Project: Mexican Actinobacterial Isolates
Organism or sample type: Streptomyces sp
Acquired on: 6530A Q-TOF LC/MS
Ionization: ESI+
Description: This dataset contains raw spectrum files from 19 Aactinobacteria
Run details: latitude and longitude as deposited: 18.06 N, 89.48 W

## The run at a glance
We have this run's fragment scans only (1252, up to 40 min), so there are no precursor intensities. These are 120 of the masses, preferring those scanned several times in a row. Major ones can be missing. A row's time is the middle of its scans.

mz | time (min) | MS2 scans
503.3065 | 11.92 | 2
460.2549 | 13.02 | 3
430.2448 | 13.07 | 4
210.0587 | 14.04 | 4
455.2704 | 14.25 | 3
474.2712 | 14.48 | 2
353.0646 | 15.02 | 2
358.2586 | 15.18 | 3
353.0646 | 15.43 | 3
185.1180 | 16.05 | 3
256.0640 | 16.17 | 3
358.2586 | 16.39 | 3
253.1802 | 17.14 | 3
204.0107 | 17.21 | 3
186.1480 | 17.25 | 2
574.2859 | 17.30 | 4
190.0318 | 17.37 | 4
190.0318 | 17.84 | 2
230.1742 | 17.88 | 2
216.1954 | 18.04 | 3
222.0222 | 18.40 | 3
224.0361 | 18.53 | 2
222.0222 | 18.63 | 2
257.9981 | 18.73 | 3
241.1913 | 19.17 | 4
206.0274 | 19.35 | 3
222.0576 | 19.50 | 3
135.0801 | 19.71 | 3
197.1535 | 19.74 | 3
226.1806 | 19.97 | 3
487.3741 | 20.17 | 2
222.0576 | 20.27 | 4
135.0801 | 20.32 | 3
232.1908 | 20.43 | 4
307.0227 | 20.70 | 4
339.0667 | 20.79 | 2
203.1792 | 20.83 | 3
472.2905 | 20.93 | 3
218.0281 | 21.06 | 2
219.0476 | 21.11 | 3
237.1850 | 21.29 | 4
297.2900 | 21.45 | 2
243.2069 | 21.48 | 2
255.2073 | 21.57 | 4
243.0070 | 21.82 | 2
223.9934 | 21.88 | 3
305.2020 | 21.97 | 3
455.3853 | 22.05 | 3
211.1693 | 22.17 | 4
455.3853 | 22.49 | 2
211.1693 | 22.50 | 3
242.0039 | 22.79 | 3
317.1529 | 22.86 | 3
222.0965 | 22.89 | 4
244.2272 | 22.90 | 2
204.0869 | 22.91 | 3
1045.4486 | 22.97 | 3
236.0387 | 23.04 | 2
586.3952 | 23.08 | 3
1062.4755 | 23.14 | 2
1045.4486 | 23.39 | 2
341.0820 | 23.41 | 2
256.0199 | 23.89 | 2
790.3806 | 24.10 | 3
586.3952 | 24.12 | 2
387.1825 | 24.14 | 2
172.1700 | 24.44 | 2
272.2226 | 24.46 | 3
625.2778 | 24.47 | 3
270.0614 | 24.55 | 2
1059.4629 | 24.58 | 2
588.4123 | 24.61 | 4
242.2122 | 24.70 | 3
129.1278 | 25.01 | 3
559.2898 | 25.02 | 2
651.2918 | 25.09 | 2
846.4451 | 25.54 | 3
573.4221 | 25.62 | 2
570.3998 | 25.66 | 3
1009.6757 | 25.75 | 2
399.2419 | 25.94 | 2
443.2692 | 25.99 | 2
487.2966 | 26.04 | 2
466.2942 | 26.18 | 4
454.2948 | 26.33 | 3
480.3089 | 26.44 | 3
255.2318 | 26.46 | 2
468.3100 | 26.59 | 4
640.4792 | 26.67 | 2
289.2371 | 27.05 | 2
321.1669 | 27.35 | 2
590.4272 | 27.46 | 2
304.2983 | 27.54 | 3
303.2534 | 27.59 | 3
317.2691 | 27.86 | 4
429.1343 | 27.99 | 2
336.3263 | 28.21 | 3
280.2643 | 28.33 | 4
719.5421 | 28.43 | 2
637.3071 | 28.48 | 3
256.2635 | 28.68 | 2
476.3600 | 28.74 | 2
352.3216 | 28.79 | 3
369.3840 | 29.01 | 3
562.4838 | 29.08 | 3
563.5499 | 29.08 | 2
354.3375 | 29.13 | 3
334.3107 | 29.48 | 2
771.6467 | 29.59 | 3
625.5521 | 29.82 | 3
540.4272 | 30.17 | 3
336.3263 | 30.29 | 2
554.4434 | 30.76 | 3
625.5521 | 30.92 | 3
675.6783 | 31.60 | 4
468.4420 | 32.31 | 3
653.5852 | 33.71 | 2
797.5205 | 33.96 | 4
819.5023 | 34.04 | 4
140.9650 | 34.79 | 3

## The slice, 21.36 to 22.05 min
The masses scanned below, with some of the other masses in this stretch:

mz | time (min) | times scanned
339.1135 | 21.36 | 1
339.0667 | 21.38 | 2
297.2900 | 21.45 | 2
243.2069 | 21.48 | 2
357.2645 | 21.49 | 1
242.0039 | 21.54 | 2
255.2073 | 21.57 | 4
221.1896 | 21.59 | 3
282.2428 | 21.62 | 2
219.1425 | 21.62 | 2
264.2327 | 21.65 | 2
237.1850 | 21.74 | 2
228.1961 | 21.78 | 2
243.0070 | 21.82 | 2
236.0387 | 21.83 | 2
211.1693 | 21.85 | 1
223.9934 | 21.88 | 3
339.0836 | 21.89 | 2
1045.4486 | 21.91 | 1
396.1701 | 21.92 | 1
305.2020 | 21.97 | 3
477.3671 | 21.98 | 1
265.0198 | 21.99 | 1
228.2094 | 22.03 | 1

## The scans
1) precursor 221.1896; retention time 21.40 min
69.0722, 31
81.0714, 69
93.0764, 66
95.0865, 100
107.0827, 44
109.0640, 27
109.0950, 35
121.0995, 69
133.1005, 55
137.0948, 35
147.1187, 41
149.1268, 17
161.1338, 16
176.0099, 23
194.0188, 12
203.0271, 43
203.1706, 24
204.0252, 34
The ion is C15H25O+.

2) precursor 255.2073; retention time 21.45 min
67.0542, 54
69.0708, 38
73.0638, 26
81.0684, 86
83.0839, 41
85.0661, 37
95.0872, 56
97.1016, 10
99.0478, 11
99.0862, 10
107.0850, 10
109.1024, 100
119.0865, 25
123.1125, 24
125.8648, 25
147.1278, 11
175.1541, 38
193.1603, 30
Tentative composition C14H27N2O2+.
Assigned peaks: 67.0542 C5H7+ (loss of C9H20N2O2); 69.0708 C5H9+ (loss of C9H18N2O2); 73.0638 C4H9O+ (loss of C10H18N2O); 81.0684 C6H9+ (loss of C8H18N2O2); 83.0839 C6H11+ (loss of C8H16N2O2); 85.0661 C5H9O+ (loss of C9H18N2O); 95.0872 C7H11+ (loss of C7H16N2O2); 97.1016 C7H13+ (loss of C7H14N2O2); 107.0850 C8H11+ (loss of C6H16N2O2); 109.1024 C8H13+ (loss of C6H14N2O2); 119.0865 C9H11+; 193.1603 C13H21O+ (loss of CH6N2O)

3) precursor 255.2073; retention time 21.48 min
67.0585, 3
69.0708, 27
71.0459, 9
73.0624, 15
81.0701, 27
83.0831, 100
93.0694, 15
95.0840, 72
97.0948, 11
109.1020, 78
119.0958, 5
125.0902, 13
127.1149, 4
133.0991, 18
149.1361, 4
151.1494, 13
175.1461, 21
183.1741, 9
Tentative composition C14H27N2O2+.
Assigned peaks: 69.0708 C5H9+ (loss of C9H18N2O2); 81.0701 C6H9+ (loss of C8H18N2O2); 93.0694 C7H9+ (loss of C7H18N2O2); 95.0840 C7H11+ (loss of C7H16N2O2); 109.1020 C8H13+ (loss of C6H14N2O2); 133.0991 C10H13+; 151.1494 C11H19+ (loss of C3H8N2O2); 175.1461 C13H19+; 183.1741 C12H23O+ (loss of C2H4N2O)

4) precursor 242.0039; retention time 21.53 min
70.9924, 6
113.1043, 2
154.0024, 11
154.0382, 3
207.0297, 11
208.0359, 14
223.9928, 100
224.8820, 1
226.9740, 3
Mass differences fit H2O to 223.9928. Ranked ion formulas (unconfirmed): C5H9NO8P+ 0.36.

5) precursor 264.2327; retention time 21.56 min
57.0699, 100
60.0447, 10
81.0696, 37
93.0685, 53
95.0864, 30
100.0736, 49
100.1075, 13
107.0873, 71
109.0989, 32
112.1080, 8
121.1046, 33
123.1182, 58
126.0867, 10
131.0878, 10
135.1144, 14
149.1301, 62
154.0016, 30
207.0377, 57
Tentative composition C17H30NO+. Much of the strong signal is not assigned to this ion.

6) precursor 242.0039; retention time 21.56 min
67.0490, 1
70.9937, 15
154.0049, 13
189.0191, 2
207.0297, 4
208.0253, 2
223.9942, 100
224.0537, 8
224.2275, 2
Ion C10H9ClNO2S+, likely [M+H]+ of C10H8ClNO2S; structure open.
Assigned peaks: 70.9937 C3H3S+ (loss of C7H6ClNO2); 154.0049 C7H5ClNO+ (loss of C3H4OS); 223.9942 C10H7ClNOS+ (loss of H2O)

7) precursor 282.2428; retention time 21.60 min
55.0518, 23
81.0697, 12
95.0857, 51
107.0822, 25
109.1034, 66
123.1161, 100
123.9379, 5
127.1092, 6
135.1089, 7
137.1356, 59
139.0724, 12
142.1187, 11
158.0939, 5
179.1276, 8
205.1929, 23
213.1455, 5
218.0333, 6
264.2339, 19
The ion is C17H32NO2+.
Assigned peaks: 81.0697 C6H9+; 95.0857 C7H11+ (loss of C10H21NO2); 123.1161 C9H15+ (loss of C8H17NO2); 205.1929 C15H25+ (loss of C2H7NO2); 264.2339 C17H30NO+ (loss of H2O)

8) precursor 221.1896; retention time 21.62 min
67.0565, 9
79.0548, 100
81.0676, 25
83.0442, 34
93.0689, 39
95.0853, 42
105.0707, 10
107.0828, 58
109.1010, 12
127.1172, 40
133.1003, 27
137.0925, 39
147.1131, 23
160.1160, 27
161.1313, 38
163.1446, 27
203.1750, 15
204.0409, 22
The ion is C15H25O+. Much of the strong signal is not assigned to this ion.

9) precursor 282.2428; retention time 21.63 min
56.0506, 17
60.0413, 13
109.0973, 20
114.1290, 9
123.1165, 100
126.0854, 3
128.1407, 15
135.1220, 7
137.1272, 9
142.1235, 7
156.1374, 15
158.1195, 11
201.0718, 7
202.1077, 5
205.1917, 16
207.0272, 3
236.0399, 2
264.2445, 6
Tentative composition C17H32NO2+.
Assigned peaks: 56.0506 C3H6N+; 114.1290 C7H16N+ (loss of C10H16O2); 123.1165 C9H15+ (loss of C8H17NO2); 142.1235 C8H16NO+ (loss of C9H16O); 156.1374 C9H18NO+ (loss of C8H14O)

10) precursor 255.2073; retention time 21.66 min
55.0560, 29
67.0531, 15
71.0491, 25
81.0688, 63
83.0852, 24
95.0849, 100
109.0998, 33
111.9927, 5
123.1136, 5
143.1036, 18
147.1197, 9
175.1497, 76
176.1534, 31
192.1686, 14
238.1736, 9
Tentative composition C14H27N2O2+.
Assigned peaks: 55.0560 C4H7+; 67.0531 C5H7+ (loss of C9H20N2O2); 71.0491 C4H7O+ (loss of C10H20N2O); 81.0688 C6H9+ (loss of C8H18N2O2); 83.0852 C6H11+ (loss of C8H16N2O2); 95.0849 C7H11+ (loss of C7H16N2O2); 109.0998 C8H13+ (loss of C6H14N2O2); 175.1497 C13H19+

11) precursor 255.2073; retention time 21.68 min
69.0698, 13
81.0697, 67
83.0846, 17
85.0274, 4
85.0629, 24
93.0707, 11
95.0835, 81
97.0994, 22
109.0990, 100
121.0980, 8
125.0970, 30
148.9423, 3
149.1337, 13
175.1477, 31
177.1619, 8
Tentative composition C14H27N2O2+. This scan alone may not settle the call.
Assigned peaks: 69.0698 C5H9+ (loss of C9H18N2O2); 81.0697 C6H9+ (loss of C8H18N2O2); 83.0846 C6H11+ (loss of C8H16N2O2); 85.0274 C4H5O2+ (loss of C10H22N2); 85.0629 C5H9O+ (loss of C9H18N2O); 93.0707 C7H9+ (loss of C7H18N2O2); 95.0835 C7H11+ (loss of C7H16N2O2); 97.0994 C7H13+ (loss of C7H14N2O2); 121.0980 C4H13N2O2+ (loss of C10H14); 125.0970 C8H13O+ (loss of C6H14N2O); 149.1337 C11H17+ (loss of C3H10N2O2); 175.1477 C13H19+; 177.1619 C13H21+ (loss of CH6N2O2)

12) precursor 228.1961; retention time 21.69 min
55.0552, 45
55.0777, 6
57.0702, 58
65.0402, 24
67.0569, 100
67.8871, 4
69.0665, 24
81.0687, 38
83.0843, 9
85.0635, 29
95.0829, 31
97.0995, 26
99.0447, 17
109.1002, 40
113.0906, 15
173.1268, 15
The ion is C13H26NO2+.
Assigned peaks: 55.0552 C4H7+ (loss of C9H19NO2); 57.0702 C4H9+ (loss of C9H17NO2); 65.0402 C5H5+; 81.0687 C6H9+ (loss of C7H17NO2); 83.0843 C6H11+ (loss of C7H15NO2); 85.0635 C5H9O+ (loss of C8H17NO); 97.0995 C7H13+ (loss of C6H13NO2); 99.0447 C5H7O2+ (loss of C8H19N); 109.1002 C8H13+ (loss of C5H13NO2)

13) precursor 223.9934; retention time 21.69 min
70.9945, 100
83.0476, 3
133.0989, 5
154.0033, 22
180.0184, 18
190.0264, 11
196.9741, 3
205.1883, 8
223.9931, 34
Ranked ion formulas (unconfirmed): C10H7ClNOS+ 0.44.

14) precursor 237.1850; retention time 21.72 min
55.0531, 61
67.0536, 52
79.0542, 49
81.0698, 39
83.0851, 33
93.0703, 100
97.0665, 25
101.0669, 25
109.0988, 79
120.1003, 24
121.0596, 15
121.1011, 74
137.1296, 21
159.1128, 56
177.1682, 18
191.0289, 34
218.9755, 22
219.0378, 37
Ion C15H25O2+, likely [M+H]+ of C15H24O2; structure open.
Ranked candidates for C15H24O2 [M+H]+: Epilubimin, C=C(C)C1CCC2(C1)C(C)CC(O)CC2C=O: 0.22; 4-[2-(4-oxocyclohexyl)propan-2-yl]cyclohexan-1-one, CC(C)(C1CCC(=O)CC1)C1CCC(=O)CC1: 0.09; something else: 0.69
Assigned peaks: 55.0531 C4H7+ (loss of C11H18O2); 67.0536 C5H7+ (loss of C10H18O2); 79.0542 C6H7+ (loss of C9H18O2); 81.0698 C6H9+ (loss of C9H16O2); 83.0851 C6H11+ (loss of C9H14O2); 93.0703 C7H9+ (loss of C8H16O2); 97.0665 C6H9O+ (loss of C9H16O); 121.1011 C9H13+ (loss of C6H12O2)

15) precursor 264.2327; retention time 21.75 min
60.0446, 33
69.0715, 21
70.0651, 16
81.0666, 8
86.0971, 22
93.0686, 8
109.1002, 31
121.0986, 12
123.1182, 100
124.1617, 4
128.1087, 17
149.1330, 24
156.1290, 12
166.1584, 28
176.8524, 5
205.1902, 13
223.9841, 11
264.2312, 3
Ion C17H30NO+, likely [M+H]+ of C17H29NO; structure open.
Ranked candidates for C17H29NO [M+H]+: N-[(2E,6E)-3,7,11-trimethyldodeca-2,6,10-trienyl]acetamide, CC(=O)NCC=C(C)CCC=C(C)CCC=C(C)C: 0.17; 5,9,13-trimethyltetradeca-4,8,12-trienamide, CC(C)=CCCC(C)=CCCC(C)=CCCC(N)=O: 0.16; something else: 0.67
Assigned peaks: 60.0446 C2H6NO+; 69.0715 C5H9+ (loss of C12H21NO); 70.0651 C4H8N+ (loss of C13H22O); 86.0971 C5H12N+ (loss of C12H18O); 93.0686 C7H9+ (loss of C10H21NO); 109.1002 C8H13+ (loss of C9H17NO); 123.1182 C9H15+ (loss of C8H15NO); 128.1087 C7H14NO+ (loss of C10H16); 149.1330 C11H17+ (loss of C6H13NO); 166.1584 C11H20N+ (loss of C6H10O); 264.2312 C17H30NO+ (precursor)

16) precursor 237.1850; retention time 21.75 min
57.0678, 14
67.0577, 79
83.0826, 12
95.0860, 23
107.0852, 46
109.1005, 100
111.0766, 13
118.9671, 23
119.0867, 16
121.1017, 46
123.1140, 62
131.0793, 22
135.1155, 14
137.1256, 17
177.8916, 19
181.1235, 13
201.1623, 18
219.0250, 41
Ion C15H25O2+, likely [M+H]+ of C15H24O2; structure open. Much of the strong signal is not assigned to this ion.

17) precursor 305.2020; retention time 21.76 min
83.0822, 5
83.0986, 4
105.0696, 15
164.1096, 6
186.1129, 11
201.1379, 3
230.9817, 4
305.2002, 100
Tentative composition C21H25N2+.
Ranked candidates for C21H24N2 [M+H]+: Maritupirdine, Cc1ccc2c(c1)c1c(n2CCc2ccccc2)CCN(C)C1: 0.21; something else: 0.79
Assigned peaks: 105.0696 C8H9+; 201.1379 C13H17N2+ (loss of C8H8); 305.2002 C21H25N2+ (precursor)

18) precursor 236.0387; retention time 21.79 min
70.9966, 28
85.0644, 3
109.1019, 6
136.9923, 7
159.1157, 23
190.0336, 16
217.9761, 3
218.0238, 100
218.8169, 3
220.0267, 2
Mass differences fit CH2O2 to 190.0336.

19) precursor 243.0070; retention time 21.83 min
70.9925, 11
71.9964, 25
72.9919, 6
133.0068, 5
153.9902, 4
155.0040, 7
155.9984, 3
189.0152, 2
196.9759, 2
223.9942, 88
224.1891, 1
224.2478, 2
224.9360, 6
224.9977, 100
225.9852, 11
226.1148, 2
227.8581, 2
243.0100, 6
Mass differences fit H2O to 224.9977. Small ions: 72.9919 C2HO3+.

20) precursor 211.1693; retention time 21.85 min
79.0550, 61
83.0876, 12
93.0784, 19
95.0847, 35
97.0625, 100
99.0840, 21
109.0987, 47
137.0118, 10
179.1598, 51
The ion is C13H23O2+. Much of the strong signal is not assigned to this ion.

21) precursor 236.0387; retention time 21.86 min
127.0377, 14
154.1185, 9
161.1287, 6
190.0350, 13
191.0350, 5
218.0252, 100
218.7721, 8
Ranked ion formulas (unconfirmed): C11H10NO3S+ 0.50; C5H11NNaO8+ 0.08.

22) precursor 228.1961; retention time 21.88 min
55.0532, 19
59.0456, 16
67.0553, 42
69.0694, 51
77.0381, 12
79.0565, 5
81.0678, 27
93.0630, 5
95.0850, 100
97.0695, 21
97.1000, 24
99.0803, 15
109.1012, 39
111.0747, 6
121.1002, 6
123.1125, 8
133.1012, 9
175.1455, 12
The ion is C13H26NO2+.
Assigned peaks: 55.0532 C4H7+ (loss of C9H19NO2); 67.0553 C5H7+ (loss of C8H19NO2); 69.0694 C5H9+ (loss of C8H17NO2); 77.0381 C6H5+; 81.0678 C6H9+ (loss of C7H17NO2); 95.0850 C7H11+ (loss of C6H15NO2); 97.1000 C7H13+ (loss of C6H13NO2); 99.0803 C6H11O+ (loss of C7H15NO); 109.1012 C8H13+ (loss of C5H13NO2); 121.1002 C9H13+; 133.1012 C10H13+

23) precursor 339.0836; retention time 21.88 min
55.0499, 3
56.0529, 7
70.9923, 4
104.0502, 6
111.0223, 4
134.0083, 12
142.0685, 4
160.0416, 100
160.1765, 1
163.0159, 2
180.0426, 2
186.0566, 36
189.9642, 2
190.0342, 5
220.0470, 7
Ranked ion formulas (unconfirmed): C15H19N2O3S2+ 0.30. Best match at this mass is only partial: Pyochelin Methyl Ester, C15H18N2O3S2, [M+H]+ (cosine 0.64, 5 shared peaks).

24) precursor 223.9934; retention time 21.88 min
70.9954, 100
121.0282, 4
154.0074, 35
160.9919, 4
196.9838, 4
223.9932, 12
Tentative composition C10H7ClNOS+.
Assigned peaks: 70.9954 C3H3S+ (loss of C7H4ClNO); 223.9932 C10H7ClNOS+ (precursor)

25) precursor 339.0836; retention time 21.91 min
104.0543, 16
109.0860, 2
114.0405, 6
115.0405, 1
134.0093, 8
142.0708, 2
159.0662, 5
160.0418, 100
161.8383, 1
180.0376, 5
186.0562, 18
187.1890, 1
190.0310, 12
Ranked ion formulas (unconfirmed): C15H19N2O3S2+ 0.51. Top candidate: [M+H]+ of C15H18N2O3S2. If C15H19N2O3S2+: peaks explained: 190.0310 C10H8NOS+, 160.0418 C6H10NO2S+, 134.0093 C4H8NS2+, 104.0543 C4H10NS+.

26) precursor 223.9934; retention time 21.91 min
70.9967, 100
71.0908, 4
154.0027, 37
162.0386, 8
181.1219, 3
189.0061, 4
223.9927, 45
Ranked ion formulas (unconfirmed): C3H8NNaO7P+ 0.36.

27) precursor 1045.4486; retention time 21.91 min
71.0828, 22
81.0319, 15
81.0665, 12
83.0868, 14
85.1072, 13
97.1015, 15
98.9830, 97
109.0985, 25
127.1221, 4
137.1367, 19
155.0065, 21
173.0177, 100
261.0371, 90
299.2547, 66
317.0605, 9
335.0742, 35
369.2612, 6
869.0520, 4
Small ions: 97.1015 C7H13+, 83.0868 C6H11+.

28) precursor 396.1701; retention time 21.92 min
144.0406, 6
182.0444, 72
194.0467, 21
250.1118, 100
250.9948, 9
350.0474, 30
Tentative composition C17H26N5O4S+.
Assigned peaks: 144.0406 C4H6N3O3+; 250.1118 C11H16N5S+ (loss of C6H10O4)

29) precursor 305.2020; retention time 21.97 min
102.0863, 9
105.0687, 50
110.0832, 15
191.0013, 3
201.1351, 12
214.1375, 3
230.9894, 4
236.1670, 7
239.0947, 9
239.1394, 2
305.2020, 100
Ion C21H25N2+, likely [M+H]+ of C21H24N2; structure open. This scan alone may not settle the call.
Ranked candidates for C21H24N2 [M+H]+: Maritupirdine, Cc1ccc2c(c1)c1c(n2CCc2ccccc2)CCN(C)C1: 0.13; something else: 0.87
Assigned peaks: 105.0687 C8H9+; 305.2020 C21H25N2+ (precursor)

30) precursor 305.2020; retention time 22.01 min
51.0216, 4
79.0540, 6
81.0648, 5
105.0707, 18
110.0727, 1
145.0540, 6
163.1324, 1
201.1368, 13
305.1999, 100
Ion C21H25N2+, likely [M+H]+ of C21H24N2; structure open.
Ranked candidates for C21H24N2 [M+H]+: Maritupirdine, Cc1ccc2c(c1)c1c(n2CCc2ccccc2)CCN(C)C1: 0.19; something else: 0.81
Assigned peaks: 51.0216 C4H3+; 79.0540 C6H7+; 105.0707 C8H9+; 201.1368 C13H17N2+ (loss of C8H8); 305.1999 C21H25N2+ (precursor)

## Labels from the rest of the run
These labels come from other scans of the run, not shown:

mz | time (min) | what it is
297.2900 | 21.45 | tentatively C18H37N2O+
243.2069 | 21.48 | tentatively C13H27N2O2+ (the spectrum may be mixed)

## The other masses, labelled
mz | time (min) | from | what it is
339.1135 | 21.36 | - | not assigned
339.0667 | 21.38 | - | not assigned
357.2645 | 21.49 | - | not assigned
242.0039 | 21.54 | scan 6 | probably C10H8ClNO2S [M+H]+
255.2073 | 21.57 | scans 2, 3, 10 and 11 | tentatively C14H27N2O2+
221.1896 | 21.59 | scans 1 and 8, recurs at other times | probably C15H25O+ (perhaps background, or a peak's tail)
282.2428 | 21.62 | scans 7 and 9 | C17H32NO2+
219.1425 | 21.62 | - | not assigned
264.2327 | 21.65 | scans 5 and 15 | probably C17H29NO [M+H]+
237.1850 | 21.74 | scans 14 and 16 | probably C15H24O2 [M+H]+
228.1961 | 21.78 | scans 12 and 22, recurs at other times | C13H26NO2+ (perhaps background, or a peak's tail)
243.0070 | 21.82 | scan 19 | not assigned
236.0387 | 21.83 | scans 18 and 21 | not assigned
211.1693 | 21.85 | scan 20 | probably C13H23O2+ (the spectrum may be mixed)
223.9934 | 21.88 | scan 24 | tentatively C10H7ClNOS+
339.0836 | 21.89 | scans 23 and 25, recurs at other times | not assigned (perhaps background, or a peak's tail)
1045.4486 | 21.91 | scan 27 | not assigned
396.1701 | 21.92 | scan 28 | tentatively C17H26N5O4S+
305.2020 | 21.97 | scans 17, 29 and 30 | probably C21H24N2 [M+H]+
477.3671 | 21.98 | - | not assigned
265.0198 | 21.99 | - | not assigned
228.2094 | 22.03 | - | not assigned